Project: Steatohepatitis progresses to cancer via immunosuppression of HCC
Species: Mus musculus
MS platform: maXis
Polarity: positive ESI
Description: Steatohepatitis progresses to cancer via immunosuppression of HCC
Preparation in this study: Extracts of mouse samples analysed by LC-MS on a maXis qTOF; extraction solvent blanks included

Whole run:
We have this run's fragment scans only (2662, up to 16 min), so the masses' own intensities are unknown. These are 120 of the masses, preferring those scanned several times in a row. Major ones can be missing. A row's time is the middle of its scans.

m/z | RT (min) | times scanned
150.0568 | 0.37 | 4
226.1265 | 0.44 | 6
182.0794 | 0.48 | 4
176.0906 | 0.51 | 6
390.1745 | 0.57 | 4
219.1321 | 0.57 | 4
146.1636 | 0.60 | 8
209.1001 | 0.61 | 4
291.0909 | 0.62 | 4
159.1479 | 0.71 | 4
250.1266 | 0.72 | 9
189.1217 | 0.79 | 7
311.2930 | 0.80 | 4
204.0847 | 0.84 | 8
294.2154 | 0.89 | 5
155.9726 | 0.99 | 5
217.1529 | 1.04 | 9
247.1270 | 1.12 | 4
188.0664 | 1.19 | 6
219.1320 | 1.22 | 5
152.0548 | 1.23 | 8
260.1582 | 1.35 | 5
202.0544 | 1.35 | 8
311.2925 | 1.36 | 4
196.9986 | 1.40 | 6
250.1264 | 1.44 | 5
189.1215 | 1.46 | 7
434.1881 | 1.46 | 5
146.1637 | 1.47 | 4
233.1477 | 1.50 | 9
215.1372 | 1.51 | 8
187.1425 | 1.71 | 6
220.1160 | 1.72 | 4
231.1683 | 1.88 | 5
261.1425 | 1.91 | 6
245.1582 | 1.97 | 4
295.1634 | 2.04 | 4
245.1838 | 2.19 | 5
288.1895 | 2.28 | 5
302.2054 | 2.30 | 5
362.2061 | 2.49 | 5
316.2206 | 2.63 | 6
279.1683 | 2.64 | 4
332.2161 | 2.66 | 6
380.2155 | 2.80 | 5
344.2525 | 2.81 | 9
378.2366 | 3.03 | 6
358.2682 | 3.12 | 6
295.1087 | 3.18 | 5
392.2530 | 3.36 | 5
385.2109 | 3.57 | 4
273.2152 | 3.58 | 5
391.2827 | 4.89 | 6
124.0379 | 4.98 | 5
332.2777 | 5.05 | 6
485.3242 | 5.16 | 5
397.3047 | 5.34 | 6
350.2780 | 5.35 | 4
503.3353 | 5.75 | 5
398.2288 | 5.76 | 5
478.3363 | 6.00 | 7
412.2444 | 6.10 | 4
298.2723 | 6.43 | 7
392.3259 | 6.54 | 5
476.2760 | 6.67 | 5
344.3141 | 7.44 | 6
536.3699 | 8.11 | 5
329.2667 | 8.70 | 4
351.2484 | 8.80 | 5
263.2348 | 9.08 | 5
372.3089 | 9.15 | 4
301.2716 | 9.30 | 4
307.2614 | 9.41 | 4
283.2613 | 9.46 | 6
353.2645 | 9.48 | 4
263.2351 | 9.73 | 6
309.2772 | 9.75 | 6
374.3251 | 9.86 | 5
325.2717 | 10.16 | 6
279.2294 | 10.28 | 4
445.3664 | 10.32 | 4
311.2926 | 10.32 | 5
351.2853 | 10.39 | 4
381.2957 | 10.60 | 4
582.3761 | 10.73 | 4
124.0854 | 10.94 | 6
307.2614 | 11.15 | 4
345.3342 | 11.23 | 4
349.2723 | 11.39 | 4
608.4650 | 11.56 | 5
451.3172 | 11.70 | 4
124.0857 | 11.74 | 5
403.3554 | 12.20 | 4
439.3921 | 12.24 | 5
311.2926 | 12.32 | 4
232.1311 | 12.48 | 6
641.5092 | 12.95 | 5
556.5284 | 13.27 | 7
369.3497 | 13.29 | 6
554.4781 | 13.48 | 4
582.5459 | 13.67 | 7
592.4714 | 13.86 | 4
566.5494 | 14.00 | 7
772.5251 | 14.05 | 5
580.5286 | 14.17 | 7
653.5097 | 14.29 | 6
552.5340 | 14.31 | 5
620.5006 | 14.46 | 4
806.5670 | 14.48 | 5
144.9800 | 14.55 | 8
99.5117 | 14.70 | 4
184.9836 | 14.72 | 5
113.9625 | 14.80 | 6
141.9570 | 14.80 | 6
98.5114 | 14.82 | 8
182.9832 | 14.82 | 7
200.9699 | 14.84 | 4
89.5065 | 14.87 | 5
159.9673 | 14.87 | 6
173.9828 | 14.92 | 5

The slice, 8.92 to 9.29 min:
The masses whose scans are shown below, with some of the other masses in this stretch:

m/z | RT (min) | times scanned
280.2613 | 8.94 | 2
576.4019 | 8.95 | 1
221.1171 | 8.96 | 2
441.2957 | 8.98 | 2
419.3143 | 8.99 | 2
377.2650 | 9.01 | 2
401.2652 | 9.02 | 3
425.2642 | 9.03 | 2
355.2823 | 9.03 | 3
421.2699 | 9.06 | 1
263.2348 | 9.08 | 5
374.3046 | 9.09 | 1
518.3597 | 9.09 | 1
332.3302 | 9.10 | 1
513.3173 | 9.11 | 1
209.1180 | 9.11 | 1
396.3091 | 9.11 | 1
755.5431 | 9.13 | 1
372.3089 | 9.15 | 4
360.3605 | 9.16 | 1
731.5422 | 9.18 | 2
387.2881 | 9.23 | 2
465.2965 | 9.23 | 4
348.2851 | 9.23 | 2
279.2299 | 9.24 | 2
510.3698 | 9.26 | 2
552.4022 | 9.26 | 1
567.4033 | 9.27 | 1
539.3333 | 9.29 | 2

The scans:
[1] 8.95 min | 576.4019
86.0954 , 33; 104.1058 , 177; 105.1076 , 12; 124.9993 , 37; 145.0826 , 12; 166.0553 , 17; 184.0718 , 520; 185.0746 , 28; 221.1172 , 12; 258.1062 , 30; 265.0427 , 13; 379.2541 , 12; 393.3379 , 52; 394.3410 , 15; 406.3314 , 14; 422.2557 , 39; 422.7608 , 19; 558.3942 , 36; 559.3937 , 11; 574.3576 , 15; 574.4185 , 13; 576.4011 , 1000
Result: [M+H]+ of LPC 22:2, C30H58NO7P (rule-based lipid annotation).

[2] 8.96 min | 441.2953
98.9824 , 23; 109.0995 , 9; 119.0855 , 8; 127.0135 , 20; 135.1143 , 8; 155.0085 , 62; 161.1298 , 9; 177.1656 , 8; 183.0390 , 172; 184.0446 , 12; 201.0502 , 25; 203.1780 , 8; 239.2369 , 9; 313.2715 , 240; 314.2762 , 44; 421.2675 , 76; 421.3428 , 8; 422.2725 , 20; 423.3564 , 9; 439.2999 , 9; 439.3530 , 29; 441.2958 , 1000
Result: Tentatively CCC=CCC=CCC=CCC=CCC=CCC=CCC(COCC(O)CO)OC or a related isomer (C26H42O4, [M+Na]+). This ion alone may not settle the call. (p = 0.51)

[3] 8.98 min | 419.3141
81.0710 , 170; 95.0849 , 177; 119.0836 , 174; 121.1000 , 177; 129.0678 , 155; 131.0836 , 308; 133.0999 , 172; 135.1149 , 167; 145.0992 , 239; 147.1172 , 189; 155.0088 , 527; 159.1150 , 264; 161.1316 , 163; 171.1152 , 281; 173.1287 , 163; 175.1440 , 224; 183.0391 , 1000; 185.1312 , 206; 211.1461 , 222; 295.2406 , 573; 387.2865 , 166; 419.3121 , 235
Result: Appears at about the same time as scan 2, and together they fit one molecule, C26H42O4, as [M+Na]+ there and [M+H]+ here. The ion is then C26H43O4+.

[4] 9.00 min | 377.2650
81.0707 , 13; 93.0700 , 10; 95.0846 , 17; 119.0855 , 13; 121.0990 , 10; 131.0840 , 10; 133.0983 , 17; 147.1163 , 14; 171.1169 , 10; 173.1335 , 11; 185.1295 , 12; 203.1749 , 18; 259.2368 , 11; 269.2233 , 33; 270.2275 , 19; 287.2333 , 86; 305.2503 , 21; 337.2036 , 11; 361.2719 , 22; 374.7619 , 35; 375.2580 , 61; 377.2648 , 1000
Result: [M+Na]+ of MG 18:2, C21H38O4. This ion alone may not settle the call. (p = 0.91)

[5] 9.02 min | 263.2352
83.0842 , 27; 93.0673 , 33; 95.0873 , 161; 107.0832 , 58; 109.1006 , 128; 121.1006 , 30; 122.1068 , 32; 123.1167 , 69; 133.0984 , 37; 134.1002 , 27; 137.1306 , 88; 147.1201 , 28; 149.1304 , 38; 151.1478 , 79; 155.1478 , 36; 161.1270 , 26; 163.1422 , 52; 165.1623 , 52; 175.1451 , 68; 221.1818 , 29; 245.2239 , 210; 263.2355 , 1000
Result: The ion is C18H31O+. Possibly formed in the source. (p = 1.00)

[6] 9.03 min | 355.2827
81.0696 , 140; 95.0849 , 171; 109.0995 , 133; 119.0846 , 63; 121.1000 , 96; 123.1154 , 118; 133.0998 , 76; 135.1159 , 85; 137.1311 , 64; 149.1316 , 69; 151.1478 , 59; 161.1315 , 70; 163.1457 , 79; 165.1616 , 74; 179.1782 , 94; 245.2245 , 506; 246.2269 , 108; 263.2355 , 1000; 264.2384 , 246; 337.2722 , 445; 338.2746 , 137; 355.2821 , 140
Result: Elutes with scan 4, and the two masses fit one molecule, C21H38O4, as [M+Na]+ there and [M+H]+ here. [M+H]+ of MG 18:2, C21H38O4; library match, given at the level the spectrum supports. Class: monoacylglycerol.

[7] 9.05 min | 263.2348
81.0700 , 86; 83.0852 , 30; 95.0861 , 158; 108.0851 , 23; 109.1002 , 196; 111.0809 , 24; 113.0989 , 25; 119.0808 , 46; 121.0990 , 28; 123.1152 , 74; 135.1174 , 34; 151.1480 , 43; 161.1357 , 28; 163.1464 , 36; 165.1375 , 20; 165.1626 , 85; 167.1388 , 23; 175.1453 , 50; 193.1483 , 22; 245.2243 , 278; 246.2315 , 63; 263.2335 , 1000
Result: The ion is C18H31O+. (p = 1.00) Likely class: Fatty Acyls. Possibly formed in the source.

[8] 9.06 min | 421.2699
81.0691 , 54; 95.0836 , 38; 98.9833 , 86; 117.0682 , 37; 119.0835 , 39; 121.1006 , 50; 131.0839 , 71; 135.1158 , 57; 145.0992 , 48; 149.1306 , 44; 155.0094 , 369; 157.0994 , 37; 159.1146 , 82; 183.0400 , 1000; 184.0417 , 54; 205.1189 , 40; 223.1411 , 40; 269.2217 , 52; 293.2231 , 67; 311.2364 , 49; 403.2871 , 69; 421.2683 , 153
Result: By mass alone: 121.1006 C9H13+. Tentative formulas, best first: C21H42O6P+ 0.53. The first would be C21H41O6P as [M+H]+. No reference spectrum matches.

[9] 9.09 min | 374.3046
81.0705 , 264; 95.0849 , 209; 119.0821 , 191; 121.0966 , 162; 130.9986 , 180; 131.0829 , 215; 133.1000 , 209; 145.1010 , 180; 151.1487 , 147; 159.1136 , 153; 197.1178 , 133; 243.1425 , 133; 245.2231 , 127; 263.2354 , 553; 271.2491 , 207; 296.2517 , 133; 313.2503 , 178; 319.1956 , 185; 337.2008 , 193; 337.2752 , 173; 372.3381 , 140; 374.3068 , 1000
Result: By mass alone: 81.0705 C6H9+. Tentative formulas, best first: C24H40NO2+ 0.48. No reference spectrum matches.

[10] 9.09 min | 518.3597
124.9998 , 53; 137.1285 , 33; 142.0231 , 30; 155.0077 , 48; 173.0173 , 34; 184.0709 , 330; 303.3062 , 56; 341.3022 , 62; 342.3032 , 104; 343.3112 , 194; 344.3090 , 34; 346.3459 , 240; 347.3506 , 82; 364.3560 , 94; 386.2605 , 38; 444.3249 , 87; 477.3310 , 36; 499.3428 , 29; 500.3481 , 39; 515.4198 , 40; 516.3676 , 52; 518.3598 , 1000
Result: Neutral losses: H2O to 500.3481. No confident formula. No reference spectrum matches.

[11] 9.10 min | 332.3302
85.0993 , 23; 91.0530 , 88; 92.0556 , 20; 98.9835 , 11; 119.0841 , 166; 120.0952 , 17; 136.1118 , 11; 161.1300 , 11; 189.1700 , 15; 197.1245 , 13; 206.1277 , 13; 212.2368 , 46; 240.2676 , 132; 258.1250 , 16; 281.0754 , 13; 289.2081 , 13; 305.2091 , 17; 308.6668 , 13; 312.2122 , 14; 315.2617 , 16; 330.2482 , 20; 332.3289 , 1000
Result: The ion is C23H42N+. (p = 0.90) Likely class: Benzene and substituted derivatives.

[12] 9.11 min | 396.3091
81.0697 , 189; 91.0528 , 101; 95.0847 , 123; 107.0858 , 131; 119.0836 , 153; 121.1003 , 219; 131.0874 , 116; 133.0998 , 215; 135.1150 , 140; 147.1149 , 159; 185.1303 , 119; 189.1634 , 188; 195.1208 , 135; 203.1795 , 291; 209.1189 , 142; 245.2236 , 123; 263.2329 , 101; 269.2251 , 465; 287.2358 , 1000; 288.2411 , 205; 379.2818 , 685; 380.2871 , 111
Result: Neutral losses: NH3 to 379.2818. Probably MG 20:4, C23H38O4, as [M+NH4]+. (p = 0.75)

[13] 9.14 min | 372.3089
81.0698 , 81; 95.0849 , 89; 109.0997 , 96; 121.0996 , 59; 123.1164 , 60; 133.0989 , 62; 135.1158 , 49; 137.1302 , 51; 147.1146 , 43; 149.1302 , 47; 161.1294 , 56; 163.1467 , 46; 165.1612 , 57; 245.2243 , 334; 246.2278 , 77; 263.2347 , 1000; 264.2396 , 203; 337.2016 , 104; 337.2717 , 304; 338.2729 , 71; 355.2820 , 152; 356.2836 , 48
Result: The ion is C21H42NO4+. (p = 1.00)

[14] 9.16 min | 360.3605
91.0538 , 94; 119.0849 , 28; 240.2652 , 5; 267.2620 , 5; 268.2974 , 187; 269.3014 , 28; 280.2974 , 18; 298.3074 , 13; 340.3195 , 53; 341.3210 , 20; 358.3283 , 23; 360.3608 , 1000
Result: Cetalkonium, CCCCCCCCCCCCCCCC[N+](C)(C)Cc1ccccc1 or a close isomer (C25H46N, [M]+). (p = 0.93) Likely class: Benzene and substituted derivatives.

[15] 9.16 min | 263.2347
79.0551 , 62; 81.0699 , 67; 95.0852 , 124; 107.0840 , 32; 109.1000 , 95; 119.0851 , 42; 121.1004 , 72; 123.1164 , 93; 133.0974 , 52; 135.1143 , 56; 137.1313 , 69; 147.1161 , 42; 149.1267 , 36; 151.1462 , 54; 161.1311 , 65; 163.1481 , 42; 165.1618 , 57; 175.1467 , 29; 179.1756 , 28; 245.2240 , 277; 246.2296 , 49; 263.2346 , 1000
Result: The ion is C18H31O+. (p = 1.00) Likely class: Fatty Acyls. Possibly formed in the source.

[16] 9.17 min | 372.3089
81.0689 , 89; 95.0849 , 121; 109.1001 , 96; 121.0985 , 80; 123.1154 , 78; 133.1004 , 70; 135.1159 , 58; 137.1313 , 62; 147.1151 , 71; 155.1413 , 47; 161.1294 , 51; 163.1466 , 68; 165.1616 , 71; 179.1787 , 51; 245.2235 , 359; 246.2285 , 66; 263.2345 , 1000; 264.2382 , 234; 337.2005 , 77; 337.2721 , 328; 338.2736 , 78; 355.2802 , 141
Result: The ion is C21H42NO4+. (p = 1.00)

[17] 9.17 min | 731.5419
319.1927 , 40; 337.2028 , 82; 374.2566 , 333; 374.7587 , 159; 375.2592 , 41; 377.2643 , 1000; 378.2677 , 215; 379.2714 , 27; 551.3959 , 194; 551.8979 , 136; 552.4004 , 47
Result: The ion is C42H76NaO8+. (p = 0.99)

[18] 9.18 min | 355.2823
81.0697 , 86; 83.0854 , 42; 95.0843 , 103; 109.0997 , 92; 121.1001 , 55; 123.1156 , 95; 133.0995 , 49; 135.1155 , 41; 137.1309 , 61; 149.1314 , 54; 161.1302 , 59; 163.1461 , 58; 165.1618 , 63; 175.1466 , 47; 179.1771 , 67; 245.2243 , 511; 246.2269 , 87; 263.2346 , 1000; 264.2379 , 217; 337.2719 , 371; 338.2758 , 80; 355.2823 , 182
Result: Comes out with scan 4, and the two masses fit one molecule, C21H38O4, as [M+Na]+ there and [M+H]+ here. Lipid MG 18:2 (C21H38O4, [M+H]+), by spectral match.

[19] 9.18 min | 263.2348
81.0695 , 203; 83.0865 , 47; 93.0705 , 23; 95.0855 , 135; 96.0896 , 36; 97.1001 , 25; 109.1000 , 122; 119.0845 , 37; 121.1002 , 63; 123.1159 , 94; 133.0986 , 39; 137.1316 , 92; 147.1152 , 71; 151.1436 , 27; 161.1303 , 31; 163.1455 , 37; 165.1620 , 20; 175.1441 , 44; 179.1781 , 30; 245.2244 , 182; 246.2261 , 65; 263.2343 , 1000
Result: The ion is C18H31O+. (p = 1.00) Likely class: Fatty Acyls. Possibly formed in the source.

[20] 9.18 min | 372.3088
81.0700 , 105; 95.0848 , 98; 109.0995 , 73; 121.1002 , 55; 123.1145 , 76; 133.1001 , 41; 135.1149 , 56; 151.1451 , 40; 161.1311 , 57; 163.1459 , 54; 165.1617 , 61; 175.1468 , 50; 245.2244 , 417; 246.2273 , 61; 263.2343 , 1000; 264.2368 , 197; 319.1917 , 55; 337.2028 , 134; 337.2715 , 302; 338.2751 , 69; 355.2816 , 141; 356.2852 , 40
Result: The ion is C21H42NO4+. (p = 1.00)

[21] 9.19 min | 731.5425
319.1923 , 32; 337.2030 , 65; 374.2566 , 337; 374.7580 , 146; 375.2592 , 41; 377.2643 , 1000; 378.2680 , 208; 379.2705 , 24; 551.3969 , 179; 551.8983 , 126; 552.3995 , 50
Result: The ion is C42H76NaO8+. (p = 0.99)

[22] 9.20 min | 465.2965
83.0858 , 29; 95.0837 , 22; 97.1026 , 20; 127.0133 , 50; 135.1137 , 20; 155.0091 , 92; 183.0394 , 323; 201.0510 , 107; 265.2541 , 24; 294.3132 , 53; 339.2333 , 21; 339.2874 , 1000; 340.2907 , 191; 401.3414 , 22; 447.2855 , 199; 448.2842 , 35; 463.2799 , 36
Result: Ion C23H46O7P+, likely [M+H]+ of C23H45O7P; structure open. (p = 0.97). Likely class: Glycerophospholipids.
Candidates for C23H45O7P [M+H]+, with the chance of each:
- CCCCCCCCC=CCCCCCCCC(=O)OCC(O)COP(=O)(O)OCC, p=48%
- CCCCCCCCC=CCCCCCCCC(=O)OCC(O)COP(=O)(OC)OC, p=19%
- none of these, p=33%

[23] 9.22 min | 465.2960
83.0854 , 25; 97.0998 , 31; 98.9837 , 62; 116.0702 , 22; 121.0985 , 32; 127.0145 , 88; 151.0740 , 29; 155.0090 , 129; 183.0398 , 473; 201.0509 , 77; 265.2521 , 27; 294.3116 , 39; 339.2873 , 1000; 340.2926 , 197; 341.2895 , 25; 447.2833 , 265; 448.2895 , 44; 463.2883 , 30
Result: Ion C23H46O7P+, likely [M+H]+ of C23H45O7P; structure open. (p = 0.97). Likely class: Glycerophospholipids.
Candidates for C23H45O7P [M+H]+, with the chance of each:
- CCCCCCCCC=CCCCCCCCC(=O)OCC(O)COP(=O)(O)OCC, p=48%
- CCCCCCCCC=CCCCCCCCC(=O)OCC(O)COP(=O)(OC)OC, p=19%
- none of these, p=33%

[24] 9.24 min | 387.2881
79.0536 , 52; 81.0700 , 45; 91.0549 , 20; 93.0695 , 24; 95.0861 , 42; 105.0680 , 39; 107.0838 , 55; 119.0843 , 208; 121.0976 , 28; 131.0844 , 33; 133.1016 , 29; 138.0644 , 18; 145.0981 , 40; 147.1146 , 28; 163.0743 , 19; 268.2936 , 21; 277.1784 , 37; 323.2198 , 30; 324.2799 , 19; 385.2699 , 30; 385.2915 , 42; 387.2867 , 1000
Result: Tentative composition C25H39O3+. (p = 0.57)

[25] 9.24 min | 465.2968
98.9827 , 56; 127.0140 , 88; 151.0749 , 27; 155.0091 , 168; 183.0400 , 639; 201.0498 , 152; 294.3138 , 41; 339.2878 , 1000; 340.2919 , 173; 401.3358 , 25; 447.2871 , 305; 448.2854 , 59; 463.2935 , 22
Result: Ion C23H46O7P+, likely [M+H]+ of C23H45O7P; structure open. (p = 0.96).
Candidates for C23H45O7P [M+H]+, with the chance of each:
- CCCCCCCCC=CCCCCCCCC(=O)OCC(O)COP(=O)(O)OCC, p=48%
- CCCCCCCCC=CCCCCCCCC(=O)OCC(O)COP(=O)(OC)OC, p=19%
- none of these, p=33%

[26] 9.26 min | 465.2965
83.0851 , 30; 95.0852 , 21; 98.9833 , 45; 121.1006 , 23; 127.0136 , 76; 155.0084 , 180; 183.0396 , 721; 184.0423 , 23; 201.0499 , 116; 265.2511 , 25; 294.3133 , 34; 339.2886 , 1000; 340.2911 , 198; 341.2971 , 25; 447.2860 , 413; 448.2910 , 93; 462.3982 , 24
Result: Ion C23H46O7P+, likely [M+H]+ of C23H45O7P; structure open. (p = 0.96). Likely class: Glycerophospholipids.
Candidates for C23H45O7P [M+H]+, with the chance of each:
- CCCCCCCCC=CCCCCCCCC(=O)OCC(O)COP(=O)(O)OCC, p=48%
- CCCCCCCCC=CCCCCCCCC(=O)OCC(O)COP(=O)(OC)OC, p=19%
- none of these, p=33%

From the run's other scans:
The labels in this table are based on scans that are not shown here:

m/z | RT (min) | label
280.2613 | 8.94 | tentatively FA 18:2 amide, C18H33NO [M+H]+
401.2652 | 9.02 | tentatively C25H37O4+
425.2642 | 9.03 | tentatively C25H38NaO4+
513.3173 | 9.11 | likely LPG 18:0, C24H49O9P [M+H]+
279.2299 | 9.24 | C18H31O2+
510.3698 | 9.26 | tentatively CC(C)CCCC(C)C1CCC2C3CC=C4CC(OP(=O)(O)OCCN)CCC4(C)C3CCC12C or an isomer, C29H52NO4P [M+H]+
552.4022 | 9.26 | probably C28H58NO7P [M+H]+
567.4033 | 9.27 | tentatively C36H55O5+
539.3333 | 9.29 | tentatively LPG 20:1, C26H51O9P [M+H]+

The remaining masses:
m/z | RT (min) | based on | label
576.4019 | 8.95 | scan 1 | LPC 22:2, C30H58NO7P [M+H]+
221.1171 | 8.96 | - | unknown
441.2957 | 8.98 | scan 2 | tentatively CCC=CCC=CCC=CCC=CCC=CCC=CCC(COCC(O)CO)OC or an isomer, C26H42O4 [M+Na]+
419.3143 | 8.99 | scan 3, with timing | probably [M+H]+ of the molecule that gives 441.2957 (tentatively CCC=CCC=CCC=CCC=CCC=CCC=CCC(COCC(O)CO)OC or an isomer)
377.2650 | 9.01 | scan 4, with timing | probably [M+Na]+ of the molecule that gives 355.2823 (putatively MG 18:2)
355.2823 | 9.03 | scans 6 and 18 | putatively MG 18:2, C21H38O4 [M+H]+
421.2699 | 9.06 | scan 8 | unknown
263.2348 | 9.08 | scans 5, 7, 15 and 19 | C18H31O+
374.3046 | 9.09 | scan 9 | unknown
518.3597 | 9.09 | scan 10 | unknown
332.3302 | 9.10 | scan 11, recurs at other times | C23H42N+ (perhaps background, or a peak's tail)
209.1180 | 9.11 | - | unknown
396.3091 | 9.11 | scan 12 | likely MG 20:4, C23H38O4 [M+NH4]+
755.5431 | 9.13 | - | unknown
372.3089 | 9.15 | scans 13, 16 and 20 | C21H42NO4+
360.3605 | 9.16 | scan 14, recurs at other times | Cetalkonium or an isomer, C25H46N [M]+, usually a lab contaminant (perhaps background, or a peak's tail)
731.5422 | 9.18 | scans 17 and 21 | C42H76NaO8+
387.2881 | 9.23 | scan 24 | tentatively C25H39O3+
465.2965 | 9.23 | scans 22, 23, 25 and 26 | probably C23H45O7P [M+H]+
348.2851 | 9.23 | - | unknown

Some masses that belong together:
- At 8.98 min, 2 masses probably come from one molecule, tentatively CCC=CCC=CCC=CCC=CCC=CCC=CCC(COCC(O)CO)OC or an isomer (C26H42O4): 441.2957 [M+Na]+ and 419.3143 [M+H]+.
- At 9.03 min, 2 masses probably come from one molecule, putatively MG 18:2 (C21H38O4): 355.2823 [M+H]+ and 377.2650 [M+Na]+.